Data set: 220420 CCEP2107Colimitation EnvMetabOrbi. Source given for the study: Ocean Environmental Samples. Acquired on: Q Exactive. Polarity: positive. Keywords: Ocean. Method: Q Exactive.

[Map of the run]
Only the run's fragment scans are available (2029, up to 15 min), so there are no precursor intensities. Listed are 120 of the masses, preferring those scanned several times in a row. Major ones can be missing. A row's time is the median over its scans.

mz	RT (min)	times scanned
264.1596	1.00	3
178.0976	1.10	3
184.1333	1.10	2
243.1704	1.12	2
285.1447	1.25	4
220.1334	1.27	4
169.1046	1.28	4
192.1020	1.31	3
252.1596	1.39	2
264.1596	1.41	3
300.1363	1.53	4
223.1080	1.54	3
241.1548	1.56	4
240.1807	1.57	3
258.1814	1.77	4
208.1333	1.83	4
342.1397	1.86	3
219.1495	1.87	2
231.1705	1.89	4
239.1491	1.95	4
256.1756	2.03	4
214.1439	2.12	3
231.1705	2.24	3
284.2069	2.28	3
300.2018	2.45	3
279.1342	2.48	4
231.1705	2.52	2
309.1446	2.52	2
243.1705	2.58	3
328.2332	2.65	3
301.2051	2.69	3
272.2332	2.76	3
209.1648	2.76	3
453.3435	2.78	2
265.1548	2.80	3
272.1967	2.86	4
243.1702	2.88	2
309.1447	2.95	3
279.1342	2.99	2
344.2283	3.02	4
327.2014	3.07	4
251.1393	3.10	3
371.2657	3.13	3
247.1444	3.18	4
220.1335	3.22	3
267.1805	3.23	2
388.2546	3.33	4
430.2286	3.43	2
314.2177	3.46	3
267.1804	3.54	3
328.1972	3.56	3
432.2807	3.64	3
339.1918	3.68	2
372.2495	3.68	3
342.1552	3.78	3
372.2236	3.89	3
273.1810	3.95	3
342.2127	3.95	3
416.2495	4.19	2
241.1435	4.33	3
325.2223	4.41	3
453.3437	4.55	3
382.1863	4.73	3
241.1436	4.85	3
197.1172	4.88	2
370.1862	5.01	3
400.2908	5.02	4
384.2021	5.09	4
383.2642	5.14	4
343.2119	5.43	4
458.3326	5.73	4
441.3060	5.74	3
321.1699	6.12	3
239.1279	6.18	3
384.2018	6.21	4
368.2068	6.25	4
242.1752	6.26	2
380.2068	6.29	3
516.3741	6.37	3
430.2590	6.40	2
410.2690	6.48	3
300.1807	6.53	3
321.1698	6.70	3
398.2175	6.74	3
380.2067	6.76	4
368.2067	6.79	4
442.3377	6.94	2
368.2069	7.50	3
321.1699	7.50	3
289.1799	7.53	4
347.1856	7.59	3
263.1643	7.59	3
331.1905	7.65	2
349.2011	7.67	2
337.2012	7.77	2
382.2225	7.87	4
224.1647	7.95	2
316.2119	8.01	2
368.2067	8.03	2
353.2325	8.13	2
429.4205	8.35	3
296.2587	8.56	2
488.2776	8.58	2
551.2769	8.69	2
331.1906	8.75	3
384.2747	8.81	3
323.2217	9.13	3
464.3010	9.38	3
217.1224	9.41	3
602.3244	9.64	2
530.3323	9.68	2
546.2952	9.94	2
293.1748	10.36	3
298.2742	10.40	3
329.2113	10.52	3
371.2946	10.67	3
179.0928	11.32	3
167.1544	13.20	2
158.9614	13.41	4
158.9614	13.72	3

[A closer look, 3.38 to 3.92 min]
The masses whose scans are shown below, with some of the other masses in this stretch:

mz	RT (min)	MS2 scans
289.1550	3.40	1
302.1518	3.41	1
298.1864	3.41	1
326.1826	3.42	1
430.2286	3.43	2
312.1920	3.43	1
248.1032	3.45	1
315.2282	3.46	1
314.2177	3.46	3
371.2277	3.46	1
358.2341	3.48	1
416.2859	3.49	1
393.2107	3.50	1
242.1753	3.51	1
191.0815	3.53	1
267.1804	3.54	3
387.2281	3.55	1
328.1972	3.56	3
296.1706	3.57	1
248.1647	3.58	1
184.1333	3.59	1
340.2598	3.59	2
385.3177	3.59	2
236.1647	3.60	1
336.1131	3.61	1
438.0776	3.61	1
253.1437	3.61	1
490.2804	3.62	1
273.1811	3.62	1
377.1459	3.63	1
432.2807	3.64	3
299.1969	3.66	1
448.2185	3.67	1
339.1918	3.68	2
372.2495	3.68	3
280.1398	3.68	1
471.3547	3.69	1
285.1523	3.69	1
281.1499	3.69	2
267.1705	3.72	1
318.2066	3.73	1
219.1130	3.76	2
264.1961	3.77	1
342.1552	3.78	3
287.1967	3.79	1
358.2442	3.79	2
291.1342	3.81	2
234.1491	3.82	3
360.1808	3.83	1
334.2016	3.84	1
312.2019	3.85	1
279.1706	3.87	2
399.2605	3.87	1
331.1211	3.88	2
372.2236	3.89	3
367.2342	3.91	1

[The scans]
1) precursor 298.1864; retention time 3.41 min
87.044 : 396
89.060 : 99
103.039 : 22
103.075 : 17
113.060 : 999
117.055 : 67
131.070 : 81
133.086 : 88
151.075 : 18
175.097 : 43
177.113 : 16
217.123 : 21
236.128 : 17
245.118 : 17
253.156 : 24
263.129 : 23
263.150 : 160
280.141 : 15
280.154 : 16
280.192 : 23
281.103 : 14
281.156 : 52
Likely formula C12H24O7 ([M+NH4]+, ion C12H28NO7+). (p = 0.96).
Annotated peaks: 131.070 C6H11O3+; 117.055 C5H9O3+; 113.060 C6H9O2+; 89.060 C4H9O2+; 87.044 C4H7O2+
Possible structures for C12H24O7 [M+NH4]+ (probability): O=C(CCOCCOCCOCCO)OCCCO (in silico) 0.13; something else 0.87

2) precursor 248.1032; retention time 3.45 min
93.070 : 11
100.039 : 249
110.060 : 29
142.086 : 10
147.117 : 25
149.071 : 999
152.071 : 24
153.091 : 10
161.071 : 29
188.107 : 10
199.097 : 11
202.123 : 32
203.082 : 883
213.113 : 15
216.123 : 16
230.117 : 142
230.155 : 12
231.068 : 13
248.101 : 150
Likely formula C12H13N3O3 ([M+H]+, ion C12H14N3O3+). (p = 0.97).
Annotated peaks: 248.101 C12H14N3O3+ precursor; 203.082 C11H11N2O2+ (loss of CH3NO); 149.071 C8H9N2O+ (loss of C4H5NO2); 100.039 C4H6NO2+

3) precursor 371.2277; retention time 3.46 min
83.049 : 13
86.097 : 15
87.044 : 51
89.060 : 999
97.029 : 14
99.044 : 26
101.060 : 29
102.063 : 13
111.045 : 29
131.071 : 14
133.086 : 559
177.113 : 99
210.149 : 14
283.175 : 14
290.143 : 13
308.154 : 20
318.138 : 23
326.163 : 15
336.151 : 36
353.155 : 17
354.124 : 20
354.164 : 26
Likely Octaethylene glycol, OCCOCCOCCOCCOCCOCCOCCOCCO (C16H34O9, [M+H]+). (p = 0.89). Class: Organooxygen compounds.
Annotated peaks: 177.113 C8H17O4+ (*CCOCCOCCOCCO); 89.060 C4H9O2+ (*CCOCCO); 87.044 C4H7O2+
Possible structures for C16H34O9 [M+H]+ (probability): Octaethylene glycol, OCCOCCOCCOCCOCCOCCOCCOCCO 0.89; something else 0.11

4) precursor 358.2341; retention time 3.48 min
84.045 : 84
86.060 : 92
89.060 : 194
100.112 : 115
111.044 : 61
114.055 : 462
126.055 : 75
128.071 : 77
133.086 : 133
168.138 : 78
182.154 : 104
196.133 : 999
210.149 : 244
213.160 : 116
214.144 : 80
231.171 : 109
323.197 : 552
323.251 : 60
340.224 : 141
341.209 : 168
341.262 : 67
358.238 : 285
Likely formula C17H31N3O5 ([M+H]+, ion C17H32N3O5+). (p = 0.93).
Annotated peaks: 358.238 C17H32N3O5+ precursor; 340.224 C17H30N3O4+ (loss of H2O); 323.197 C17H27N2O4+ (loss of H2O + NH3); 231.171 C11H23N2O3+; 214.144 C11H20NO3+; 213.160 C11H21N2O2+; 210.149 C12H20NO2+; 196.133 C11H18NO2+; 182.154 C11H20NO+; 168.138 C10H18NO+; 128.071 C6H10NO2+; 126.055 C6H8NO2+; 114.055 C5H8NO2+; 111.044 C6H7O2+; 100.112 C6H14N+; 86.060 C4H8NO+; 84.045 C4H6NO+

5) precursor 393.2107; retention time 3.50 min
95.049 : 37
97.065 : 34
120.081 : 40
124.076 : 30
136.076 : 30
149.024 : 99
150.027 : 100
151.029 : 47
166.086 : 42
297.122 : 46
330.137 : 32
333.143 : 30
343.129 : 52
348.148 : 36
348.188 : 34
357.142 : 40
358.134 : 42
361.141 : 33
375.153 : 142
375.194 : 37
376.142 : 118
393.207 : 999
Comes out with scan 3, and together they fit one molecule, C16H34O9, as [M+H]+ there and [M+Na]+ here. Without that clue: Fragments with one fitting formula: 166.086 C9H12NO2+, 136.076 C8H10NO+, 124.076 C7H10NO+, 120.081 C8H10N+, 97.065 C6H9O+, 95.049 C6H7O+.

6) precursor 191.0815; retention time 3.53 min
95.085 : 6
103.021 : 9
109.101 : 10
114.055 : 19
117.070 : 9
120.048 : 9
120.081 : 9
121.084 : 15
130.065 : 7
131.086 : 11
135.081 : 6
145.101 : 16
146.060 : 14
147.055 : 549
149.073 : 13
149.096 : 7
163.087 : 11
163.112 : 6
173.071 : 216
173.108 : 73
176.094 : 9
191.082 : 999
Likely formula C10H10N2O2 ([M+H]+, ion C10H11N2O2+). (p = 0.88).
Annotated peaks: 191.082 C10H11N2O2+ precursor; 173.071 C10H9N2O+ (loss of H2O); 147.055 C8H7N2O+ (loss of C2H4O)
Possible structures for C10H10N2O2 [M+H]+ (probability): 3-(2-Hydroxyethyl)quinazolin-4(3H)-one, O=c1c2ccccc2ncn1CCO 0.10; 2-[(1S)-1-hydroxyethyl]-1H-quinazolin-4-one, CC(O)c1nc(O)c2ccccc2n1 0.05; something else 0.85

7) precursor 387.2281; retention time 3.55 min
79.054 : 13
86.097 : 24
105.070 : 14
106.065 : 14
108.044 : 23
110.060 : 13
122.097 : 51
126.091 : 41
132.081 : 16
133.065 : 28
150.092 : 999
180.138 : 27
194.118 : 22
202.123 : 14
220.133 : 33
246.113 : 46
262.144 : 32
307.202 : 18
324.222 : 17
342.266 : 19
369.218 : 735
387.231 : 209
Likely formula C22H30N2O4 ([M+H]+, ion C22H31N2O4+). (p = 0.85).
Annotated peaks: 387.231 C22H31N2O4+ precursor; 369.218 C22H29N2O3+ (loss of H2O); 246.113 C14H16NO3+; 150.092 C9H12NO+; 126.091 C7H12NO+; 122.097 C8H12N+

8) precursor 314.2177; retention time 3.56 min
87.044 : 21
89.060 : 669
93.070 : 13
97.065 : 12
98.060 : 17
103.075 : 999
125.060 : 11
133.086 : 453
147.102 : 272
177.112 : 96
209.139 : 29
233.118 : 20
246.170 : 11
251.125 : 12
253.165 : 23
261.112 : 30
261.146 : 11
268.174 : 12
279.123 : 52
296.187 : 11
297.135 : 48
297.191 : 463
Likely formula C13H28O7 ([M+NH4]+, ion C13H32NO7+). (p = 0.98).
Annotated peaks: 297.191 C13H29O7+ (loss of NH3); 147.102 C7H15O3+; 103.075 C5H11O2+; 89.060 C4H9O2+
Possible structures for C13H28O7 [M+NH4]+ (probability): hexaethylene glycol monomethyl ether, COCCOCCOCCOCCOCCOCCO 0.46; something else 0.54

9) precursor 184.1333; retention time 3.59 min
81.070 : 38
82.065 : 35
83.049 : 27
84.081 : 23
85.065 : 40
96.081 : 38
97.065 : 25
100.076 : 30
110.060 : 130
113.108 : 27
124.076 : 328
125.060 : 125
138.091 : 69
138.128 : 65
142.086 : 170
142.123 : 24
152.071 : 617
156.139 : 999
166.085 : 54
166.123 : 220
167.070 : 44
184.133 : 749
Composition C10H18NO2+; not identified further. (p = 1.00).
Annotated peaks: 184.133 C10H18NO2+ precursor; 166.123 C10H16NO+ (loss of H2O); 156.139 C9H18NO+ (loss of CO); 142.086 C7H12NO2+ (loss of C3H6); 138.128 C9H16N+ (loss of CH2O2); 138.091 C8H12NO+ (loss of C2H6O); 125.060 C7H9O2+ (loss of C3H9N); 124.076 C7H10NO+ (loss of C3H8O); 110.060 C6H8NO+ (loss of C4H10O); 85.065 C5H9O+ (loss of C5H9NO)

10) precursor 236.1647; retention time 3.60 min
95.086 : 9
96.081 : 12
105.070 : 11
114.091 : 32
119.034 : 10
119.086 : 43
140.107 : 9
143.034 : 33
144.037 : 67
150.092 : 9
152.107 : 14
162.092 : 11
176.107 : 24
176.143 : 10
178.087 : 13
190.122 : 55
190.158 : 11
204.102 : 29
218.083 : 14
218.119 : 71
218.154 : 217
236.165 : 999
Composition C14H22NO2+; not identified further. (p = 1.00).
Annotated peaks: 236.165 C14H22NO2+ precursor; 218.154 C14H20NO+ (loss of H2O); 190.122 C12H16NO+ (loss of C2H6O); 178.087 C10H12NO2+ (loss of C4H10); 176.143 C12H18N+ (loss of C2H4O2); 176.107 C11H14NO+ (loss of C3H8O); 162.092 C10H12NO+ (loss of C4H10O); 152.107 C9H14NO+ (loss of C5H8O); 150.092 C9H12NO+ (loss of C5H10O); 140.107 C8H14NO+ (loss of C6H8O); 119.086 C9H11+; 114.091 C6H12NO+; 105.070 C8H9+; 96.081 C6H10N+; 95.086 C7H11+

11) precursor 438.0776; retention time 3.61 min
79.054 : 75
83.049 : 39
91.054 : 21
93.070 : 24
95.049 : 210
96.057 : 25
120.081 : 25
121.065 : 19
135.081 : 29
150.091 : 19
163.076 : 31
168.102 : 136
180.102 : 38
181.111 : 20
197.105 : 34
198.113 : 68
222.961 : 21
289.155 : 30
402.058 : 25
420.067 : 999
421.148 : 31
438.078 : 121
Ranked ion formulas (unconfirmed): C14H22ClNNaO11+, score 0.85; C20H21ClNO6S+, score 0.13. The first would be C14H22ClNO11 as [M+Na]+. If C14H22ClNNaO11+: assigned product ions: 420.067 C14H20ClNNaO10+, 198.113 C10H16NO3+, 168.102 C9H14NO2+, 95.049 C6H7O+, 79.054 C6H7+. Losses from the precursor: H2O to 420.067.

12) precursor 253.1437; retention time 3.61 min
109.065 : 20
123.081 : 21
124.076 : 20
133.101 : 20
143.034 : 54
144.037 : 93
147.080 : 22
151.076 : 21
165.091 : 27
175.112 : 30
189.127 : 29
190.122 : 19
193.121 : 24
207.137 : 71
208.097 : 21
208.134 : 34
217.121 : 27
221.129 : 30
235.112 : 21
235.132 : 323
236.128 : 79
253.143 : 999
Composition C14H21O4+; not identified further. (p = 0.96).
Annotated peaks: 253.143 C14H21O4+ precursor; 235.132 C14H19O3+ (loss of H2O); 207.137 C13H19O2+ (loss of CH2O2); 189.127 C13H17O+ (loss of CH2O2 + H2O); 175.112 C12H15O+ (loss of C2H6O3); 165.091 C10H13O2+ (loss of C4H8O2); 151.076 C9H11O2+; 147.080 C10H11O+; 143.034 C6H7O4+; 123.081 C8H11O+; 109.065 C7H9O+

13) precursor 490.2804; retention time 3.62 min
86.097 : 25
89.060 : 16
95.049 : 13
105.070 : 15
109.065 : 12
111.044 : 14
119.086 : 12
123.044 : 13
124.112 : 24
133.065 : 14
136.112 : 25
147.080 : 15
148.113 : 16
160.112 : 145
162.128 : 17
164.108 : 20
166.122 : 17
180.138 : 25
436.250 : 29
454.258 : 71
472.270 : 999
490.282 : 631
Likely formula C27H39NO7 ([M+H]+, ion C27H40NO7+). (p = 0.80).
Annotated peaks: 490.282 C27H40NO7+ precursor; 472.270 C27H38NO6+ (loss of H2O); 454.258 C27H36NO5+ (loss of 2 H2O); 160.112 C11H14N+

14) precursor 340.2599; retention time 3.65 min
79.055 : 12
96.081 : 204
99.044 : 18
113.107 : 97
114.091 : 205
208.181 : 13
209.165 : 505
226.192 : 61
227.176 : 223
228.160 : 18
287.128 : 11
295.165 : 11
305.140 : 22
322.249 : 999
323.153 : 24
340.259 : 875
Composition C18H34N3O3+; not identified further. (p = 0.99). Class: Lactams.
Annotated peaks: 340.259 C18H34N3O3+ precursor; 322.249 C18H32N3O2+ (loss of H2O); 227.176 C12H23N2O2+; 226.192 C12H24N3O+; 209.165 C12H21N2O+; 114.091 C6H12NO+; 113.107 C6H13N2+; 96.081 C6H10N+

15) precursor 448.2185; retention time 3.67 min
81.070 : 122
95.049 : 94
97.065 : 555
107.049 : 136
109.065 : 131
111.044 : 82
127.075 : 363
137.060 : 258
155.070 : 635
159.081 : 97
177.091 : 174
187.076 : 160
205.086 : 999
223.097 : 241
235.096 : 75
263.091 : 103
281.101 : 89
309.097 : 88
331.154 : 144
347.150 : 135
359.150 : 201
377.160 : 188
Likely formula C20H30O10 ([M+NH4]+, ion C20H34NO10+). (p = 0.97).
Annotated peaks: 377.160 C20H25O7+; 359.150 C20H23O6+; 347.150 C19H23O6+; 331.154 C19H23O5+; 235.096 C13H15O4+; 223.097 C12H15O4+; 205.086 C12H13O3+; 187.076 C12H11O2+; 177.091 C11H13O2+; 159.081 C11H11O+; 155.070 C8H11O3+; 137.060 C8H9O2+; 127.075 C7H11O2+; 111.044 C6H7O2+; 109.065 C7H9O+; 107.049 C7H7O+; 97.065 C6H9O+; 95.049 C6H7O+; 81.070 C6H9+

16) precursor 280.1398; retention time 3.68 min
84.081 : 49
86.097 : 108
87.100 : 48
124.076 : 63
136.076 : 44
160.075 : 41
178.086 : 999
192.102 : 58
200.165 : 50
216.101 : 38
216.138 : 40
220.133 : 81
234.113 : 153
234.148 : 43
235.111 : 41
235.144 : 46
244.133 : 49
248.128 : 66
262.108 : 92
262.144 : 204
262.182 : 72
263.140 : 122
Ranked ion formulas (unconfirmed): C11H22NO7+, score 0.13. Fragments with one fitting formula: 86.097 C5H12N+.

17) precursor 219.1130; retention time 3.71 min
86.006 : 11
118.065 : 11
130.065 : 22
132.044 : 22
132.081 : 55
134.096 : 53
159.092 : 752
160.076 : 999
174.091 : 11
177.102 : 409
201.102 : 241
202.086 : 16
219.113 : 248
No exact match. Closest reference: C5:0 Serotonin, CCCCC(=O)NCCc1c[nH]c2ccc(O)cc12 ([M+H]+ 261.1598), shifted by -42.0470 (-C3H6). 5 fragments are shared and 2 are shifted. So [M+H]+ of C12H14N2O2. The link is tentative.
Annotated peaks: 219.113 C12H15N2O2+ precursor; 202.086 C12H12NO2+ (loss of NH3); 201.102 C12H13N2O+ (loss of H2O); 177.102 C10H13N2O+ (loss of C2H2O); 160.076 C10H10NO+ (loss of C2H5NO); 159.092 C10H11N2+ (loss of C2H4O2); 132.081 C9H10N+ (loss of C3H5NO2); 132.044 C8H6NO+ (loss of C4H9NO)

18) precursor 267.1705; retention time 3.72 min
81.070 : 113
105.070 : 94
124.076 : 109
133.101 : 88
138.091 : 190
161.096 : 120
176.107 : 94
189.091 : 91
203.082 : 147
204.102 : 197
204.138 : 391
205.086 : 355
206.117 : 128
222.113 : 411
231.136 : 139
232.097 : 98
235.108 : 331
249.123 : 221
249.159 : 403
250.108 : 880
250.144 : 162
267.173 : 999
Losses from the precursor: NH3 to 250.144, H2O to 249.159, C2H7N to 222.113, C3H9NO2 to 176.107. Fragments with one fitting formula: 161.096 C11H13O+, 138.091 C8H12NO+, 124.076 C7H10NO+, 105.070 C8H9+, 81.070 C6H9+.

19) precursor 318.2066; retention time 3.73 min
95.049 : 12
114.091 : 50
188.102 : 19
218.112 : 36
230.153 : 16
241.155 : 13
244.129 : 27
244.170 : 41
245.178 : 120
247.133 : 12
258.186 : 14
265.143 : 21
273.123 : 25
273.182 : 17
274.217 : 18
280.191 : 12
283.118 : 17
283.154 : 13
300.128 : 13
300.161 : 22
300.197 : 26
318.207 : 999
Composition C19H28NO3+; not identified further. (p = 0.99).
Annotated peaks: 318.207 C19H28NO3+ precursor; 300.197 C19H26NO2+ (loss of H2O); 280.191 C16H26NO3+ (loss of C3H2); 274.217 C18H28NO+ (loss of CO2); 258.186 C17H24NO+ (loss of C2H4O2); 247.133 C15H19O3+ (loss of C4H9N); 245.178 C16H23NO+•; 244.170 C16H22NO+ (loss of C3H6O2); 230.153 C15H20NO+ (loss of C4H8O2); 114.091 C6H12NO+; 95.049 C6H7O+

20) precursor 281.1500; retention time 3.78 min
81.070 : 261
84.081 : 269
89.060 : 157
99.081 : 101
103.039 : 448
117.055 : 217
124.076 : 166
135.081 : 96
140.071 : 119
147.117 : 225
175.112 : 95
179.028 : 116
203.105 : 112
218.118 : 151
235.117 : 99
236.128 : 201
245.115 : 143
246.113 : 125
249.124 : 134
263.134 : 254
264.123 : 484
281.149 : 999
Ion formula probably C14H21N2O4+. (p = 0.68).
Annotated peaks: 281.149 C14H21N2O4+ precursor; 264.123 C14H18NO4+ (loss of NH3); 249.124 C13H17N2O3+ (loss of CH4O); 246.113 C14H16NO3+ (loss of H2O + NH3); 236.128 C13H18NO3+ (loss of CH3NO); 218.118 C13H16NO2+ (loss of CH5NO2); 175.112 C12H15O+; 147.117 C11H15+; 140.071 C7H10NO2+; 135.081 C9H11O+; 124.076 C7H10NO+; 117.055 C5H9O3+; 103.039 C4H7O3+; 99.081 C6H11O+; 84.081 C5H10N+; 81.070 C6H9+

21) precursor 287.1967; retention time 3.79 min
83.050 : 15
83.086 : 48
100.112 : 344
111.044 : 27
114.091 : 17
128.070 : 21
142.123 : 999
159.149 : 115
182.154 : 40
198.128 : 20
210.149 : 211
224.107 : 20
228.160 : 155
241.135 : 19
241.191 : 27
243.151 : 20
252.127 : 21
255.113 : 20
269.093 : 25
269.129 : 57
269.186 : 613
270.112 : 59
Likely formula C14H26N2O4 ([M+H]+, ion C14H27N2O4+). (p = 0.95). Class: Fatty Acyls.
Annotated peaks: 269.186 C14H25N2O3+ (loss of H2O); 228.160 C12H22NO3+ (loss of C2H5NO); 210.149 C12H20NO2+ (loss of C2H7NO2); 182.154 C11H20NO+; 159.149 C8H19N2O+; 142.123 C8H16NO+; 100.112 C6H14N+; 83.086 C6H11+
Possible structures for C14H26N2O4 [M+H]+ (probability): CC(=O)NCCCCCCNC(=O)CCCCC(=O)O (in silico) 0.17; something else 0.83

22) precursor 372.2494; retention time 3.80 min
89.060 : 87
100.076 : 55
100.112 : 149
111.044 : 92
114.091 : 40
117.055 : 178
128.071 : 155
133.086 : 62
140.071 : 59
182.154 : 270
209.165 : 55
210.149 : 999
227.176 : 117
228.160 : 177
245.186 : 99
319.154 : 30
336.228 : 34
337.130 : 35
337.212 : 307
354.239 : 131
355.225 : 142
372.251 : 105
Likely formula C18H33N3O5 ([M+H]+, ion C18H34N3O5+). (p = 0.76). Class: Fatty Acyls.
Annotated peaks: 372.251 C18H34N3O5+ precursor; 354.239 C18H32N3O4+ (loss of H2O); 337.212 C18H29N2O4+ (loss of H2O + NH3); 245.186 C12H25N2O3+; 228.160 C12H22NO3+; 227.176 C12H23N2O2+; 210.149 C12H20NO2+; 209.165 C12H21N2O+; 182.154 C11H20NO+; 140.071 C7H10NO2+; 128.071 C6H10NO2+; 117.055 C5H9O3+; 114.091 C6H12NO+; 111.044 C6H7O2+; 100.112 C6H14N+; 100.076 C5H10NO+

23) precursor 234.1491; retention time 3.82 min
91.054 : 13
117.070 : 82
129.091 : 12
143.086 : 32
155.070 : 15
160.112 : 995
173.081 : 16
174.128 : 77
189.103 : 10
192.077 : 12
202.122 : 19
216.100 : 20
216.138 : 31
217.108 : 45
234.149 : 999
Composition C14H20NO2+; not identified further. (p = 1.00).
Annotated peaks: 234.149 C14H20NO2+ precursor; 174.128 C12H16N+ (loss of C2H4O2); 160.112 C11H14N+ (loss of C3H6O2); 117.070 C9H9+

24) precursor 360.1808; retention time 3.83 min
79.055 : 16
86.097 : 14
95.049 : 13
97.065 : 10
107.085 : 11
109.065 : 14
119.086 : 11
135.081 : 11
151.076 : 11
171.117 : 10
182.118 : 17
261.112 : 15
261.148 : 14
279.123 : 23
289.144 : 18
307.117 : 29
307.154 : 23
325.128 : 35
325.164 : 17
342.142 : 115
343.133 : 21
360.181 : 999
Fragments with one fitting formula: 171.117 C13H15+, 151.076 C9H11O2+, 135.081 C9H11O+, 119.086 C9H11+, 109.065 C7H9O+, 107.085 C8H11+, 97.065 C6H9O+, 95.049 C6H7O+, 86.097 C5H12N+, 79.055 C6H7+.

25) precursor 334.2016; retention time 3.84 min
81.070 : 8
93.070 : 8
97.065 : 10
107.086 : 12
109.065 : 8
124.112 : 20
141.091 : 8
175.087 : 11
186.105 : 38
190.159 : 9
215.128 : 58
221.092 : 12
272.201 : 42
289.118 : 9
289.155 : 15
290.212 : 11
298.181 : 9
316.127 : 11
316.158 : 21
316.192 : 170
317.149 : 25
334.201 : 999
Likely formula C19H27NO4 ([M+H]+, ion C19H28NO4+). (p = 0.78).
Annotated peaks: 334.201 C19H28NO4+ precursor; 316.192 C19H26NO3+ (loss of H2O); 298.181 C19H24NO2+ (loss of 2 H2O); 290.212 C18H28NO2+ (loss of CO2); 272.201 C18H26NO+ (loss of CH2O3); 215.128 C11H19O4+; 190.159 C13H20N+; 186.105 C13H14O+•; 141.091 C8H13O2+; 124.112 C8H14N+; 109.065 C7H9O+; 107.086 C8H11+; 97.065 C6H9O+; 93.070 C7H9+; 81.070 C6H9+

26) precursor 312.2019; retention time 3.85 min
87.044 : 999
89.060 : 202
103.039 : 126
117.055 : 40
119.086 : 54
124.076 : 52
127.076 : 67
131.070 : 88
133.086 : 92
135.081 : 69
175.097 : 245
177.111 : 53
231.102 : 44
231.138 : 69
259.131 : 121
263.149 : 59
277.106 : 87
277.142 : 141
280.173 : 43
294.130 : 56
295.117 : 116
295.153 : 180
Likely formula C13H26O7 ([M+NH4]+, ion C13H30NO7+). (p = 0.96).
Annotated peaks: 263.149 C12H23O6+; 177.111 C8H17O4+; 135.081 C9H11O+; 131.070 C6H11O3+; 127.076 C7H11O2+; 119.086 C9H11+; 103.039 C4H7O3+; 89.060 C4H9O2+; 87.044 C4H7O2+

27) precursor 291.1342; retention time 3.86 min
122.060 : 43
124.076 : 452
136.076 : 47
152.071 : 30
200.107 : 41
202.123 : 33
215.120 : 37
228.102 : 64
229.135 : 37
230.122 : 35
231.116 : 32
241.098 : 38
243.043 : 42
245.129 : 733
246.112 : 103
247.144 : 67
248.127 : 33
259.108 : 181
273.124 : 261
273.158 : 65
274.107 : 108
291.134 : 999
Composition C15H19N2O4+; not identified further. (p = 1.00).
Annotated peaks: 291.134 C15H19N2O4+ precursor; 274.107 C15H16NO4+ (loss of NH3); 273.124 C15H17N2O3+ (loss of H2O); 259.108 C14H15N2O3+ (loss of CH4O); 248.127 C14H18NO3+ (loss of HNCO); 247.144 C14H19N2O2+ (loss of CO2); 246.112 C14H16NO3+ (loss of CH3NO); 245.129 C14H17N2O2+ (loss of CH2O2); 241.098 C14H13N2O2+; 229.135 C14H17N2O+ (loss of CH2O3); 228.102 C14H14NO2+ (loss of CH5NO2); 202.123 C13H16NO+ (loss of C2H3NO3); 200.107 C13H14NO+ (loss of C2H5NO3); 152.071 C8H10NO2+; 136.076 C8H10NO+; 124.076 C7H10NO+; 122.060 C7H8NO+

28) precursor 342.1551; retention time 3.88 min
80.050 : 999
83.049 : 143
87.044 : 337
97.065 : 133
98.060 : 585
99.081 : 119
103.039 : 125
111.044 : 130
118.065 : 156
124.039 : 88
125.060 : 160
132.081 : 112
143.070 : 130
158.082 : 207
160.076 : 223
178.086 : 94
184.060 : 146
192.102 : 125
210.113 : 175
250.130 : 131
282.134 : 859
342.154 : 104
Composition C16H24NO7+; not identified further. (p = 0.99).
Annotated peaks: 342.154 C16H24NO7+ precursor; 282.134 C14H20NO5+ (loss of C2H4O2); 210.113 C11H16NO3+; 192.102 C11H14NO2+; 184.060 C8H10NO4+; 178.086 C10H12NO2+; 160.076 C10H10NO+; 158.082 C7H12NO3+; 143.070 C7H11O3+; 132.081 C9H10N+; 125.060 C7H9O2+; 124.039 C6H6NO2+; 118.065 C8H8N+; 111.044 C6H7O2+; 103.039 C4H7O3+; 99.081 C6H11O+; 98.060 C5H8NO+; 97.065 C6H9O+; 87.044 C4H7O2+; 83.049 C5H7O+; 80.050 C5H6N+

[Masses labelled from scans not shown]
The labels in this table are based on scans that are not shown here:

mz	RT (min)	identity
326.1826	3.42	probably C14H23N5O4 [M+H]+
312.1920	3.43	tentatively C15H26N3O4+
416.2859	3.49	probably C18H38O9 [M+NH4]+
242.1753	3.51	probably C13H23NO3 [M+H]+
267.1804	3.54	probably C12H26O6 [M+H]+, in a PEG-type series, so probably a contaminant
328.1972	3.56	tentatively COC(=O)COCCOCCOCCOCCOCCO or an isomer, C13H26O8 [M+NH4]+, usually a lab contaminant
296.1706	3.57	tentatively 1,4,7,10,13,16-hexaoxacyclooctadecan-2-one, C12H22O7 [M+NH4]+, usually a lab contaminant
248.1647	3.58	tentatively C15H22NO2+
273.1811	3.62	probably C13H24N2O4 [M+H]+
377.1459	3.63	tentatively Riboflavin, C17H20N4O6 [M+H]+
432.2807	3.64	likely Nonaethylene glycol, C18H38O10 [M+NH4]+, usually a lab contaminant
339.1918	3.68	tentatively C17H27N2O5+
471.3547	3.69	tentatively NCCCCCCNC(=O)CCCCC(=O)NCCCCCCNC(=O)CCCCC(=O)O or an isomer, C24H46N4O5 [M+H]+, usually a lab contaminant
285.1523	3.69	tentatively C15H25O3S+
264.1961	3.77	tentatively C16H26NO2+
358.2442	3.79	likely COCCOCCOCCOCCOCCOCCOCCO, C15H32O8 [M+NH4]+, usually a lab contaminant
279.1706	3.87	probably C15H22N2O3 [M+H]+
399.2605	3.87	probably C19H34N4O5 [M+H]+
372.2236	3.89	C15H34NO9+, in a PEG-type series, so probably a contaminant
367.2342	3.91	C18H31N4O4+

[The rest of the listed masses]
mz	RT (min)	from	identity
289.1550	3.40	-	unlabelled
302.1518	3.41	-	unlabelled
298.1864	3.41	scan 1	probably C12H24O7 [M+NH4]+
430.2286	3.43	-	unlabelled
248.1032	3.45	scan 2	probably C12H13N3O3 [M+H]+
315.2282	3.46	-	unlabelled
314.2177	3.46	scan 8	probably C13H28O7 [M+NH4]+, in a PEG-type series, so probably a contaminant
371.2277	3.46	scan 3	likely Octaethylene glycol, C16H34O9 [M+H]+, usually a lab contaminant
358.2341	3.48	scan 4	probably C17H31N3O5 [M+H]+
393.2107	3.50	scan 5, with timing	probably [M+Na]+ of the molecule that gives 371.2277 (likely Octaethylene glycol), usually a lab contaminant
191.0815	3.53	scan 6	probably C10H10N2O2 [M+H]+
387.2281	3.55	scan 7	probably C22H30N2O4 [M+H]+
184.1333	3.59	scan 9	C10H18NO2+
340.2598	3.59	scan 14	C18H34N3O3+
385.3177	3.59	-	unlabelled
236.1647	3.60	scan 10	C14H22NO2+
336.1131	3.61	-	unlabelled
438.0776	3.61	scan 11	unlabelled
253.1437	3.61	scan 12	C14H21O4+
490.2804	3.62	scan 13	probably C27H39NO7 [M+H]+
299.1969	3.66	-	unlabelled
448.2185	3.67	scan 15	probably C20H30O10 [M+NH4]+
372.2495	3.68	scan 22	probably C18H33N3O5 [M+H]+
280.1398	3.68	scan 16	unlabelled
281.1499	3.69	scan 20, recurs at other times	tentatively C14H21N2O4+ (perhaps background, or a peak's tail)
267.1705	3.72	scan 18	unlabelled
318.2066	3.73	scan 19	C19H28NO3+
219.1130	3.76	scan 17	probably C12H14N2O2 [M+H]+
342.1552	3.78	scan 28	C16H24NO7+
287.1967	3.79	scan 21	probably C14H26N2O4 [M+H]+
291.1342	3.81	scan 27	C15H19N2O4+
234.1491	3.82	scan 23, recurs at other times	C14H20NO2+ (perhaps background, or a peak's tail)
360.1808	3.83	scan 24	unlabelled
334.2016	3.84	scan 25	probably C19H27NO4 [M+H]+
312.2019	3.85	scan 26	probably C13H26O7 [M+NH4]+
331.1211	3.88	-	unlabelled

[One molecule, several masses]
- At 3.46 min, 2 masses probably come from one molecule, likely Octaethylene glycol (C16H34O9), usually a lab contaminant: 371.2277 [M+H]+ and 393.2107 [M+Na]+.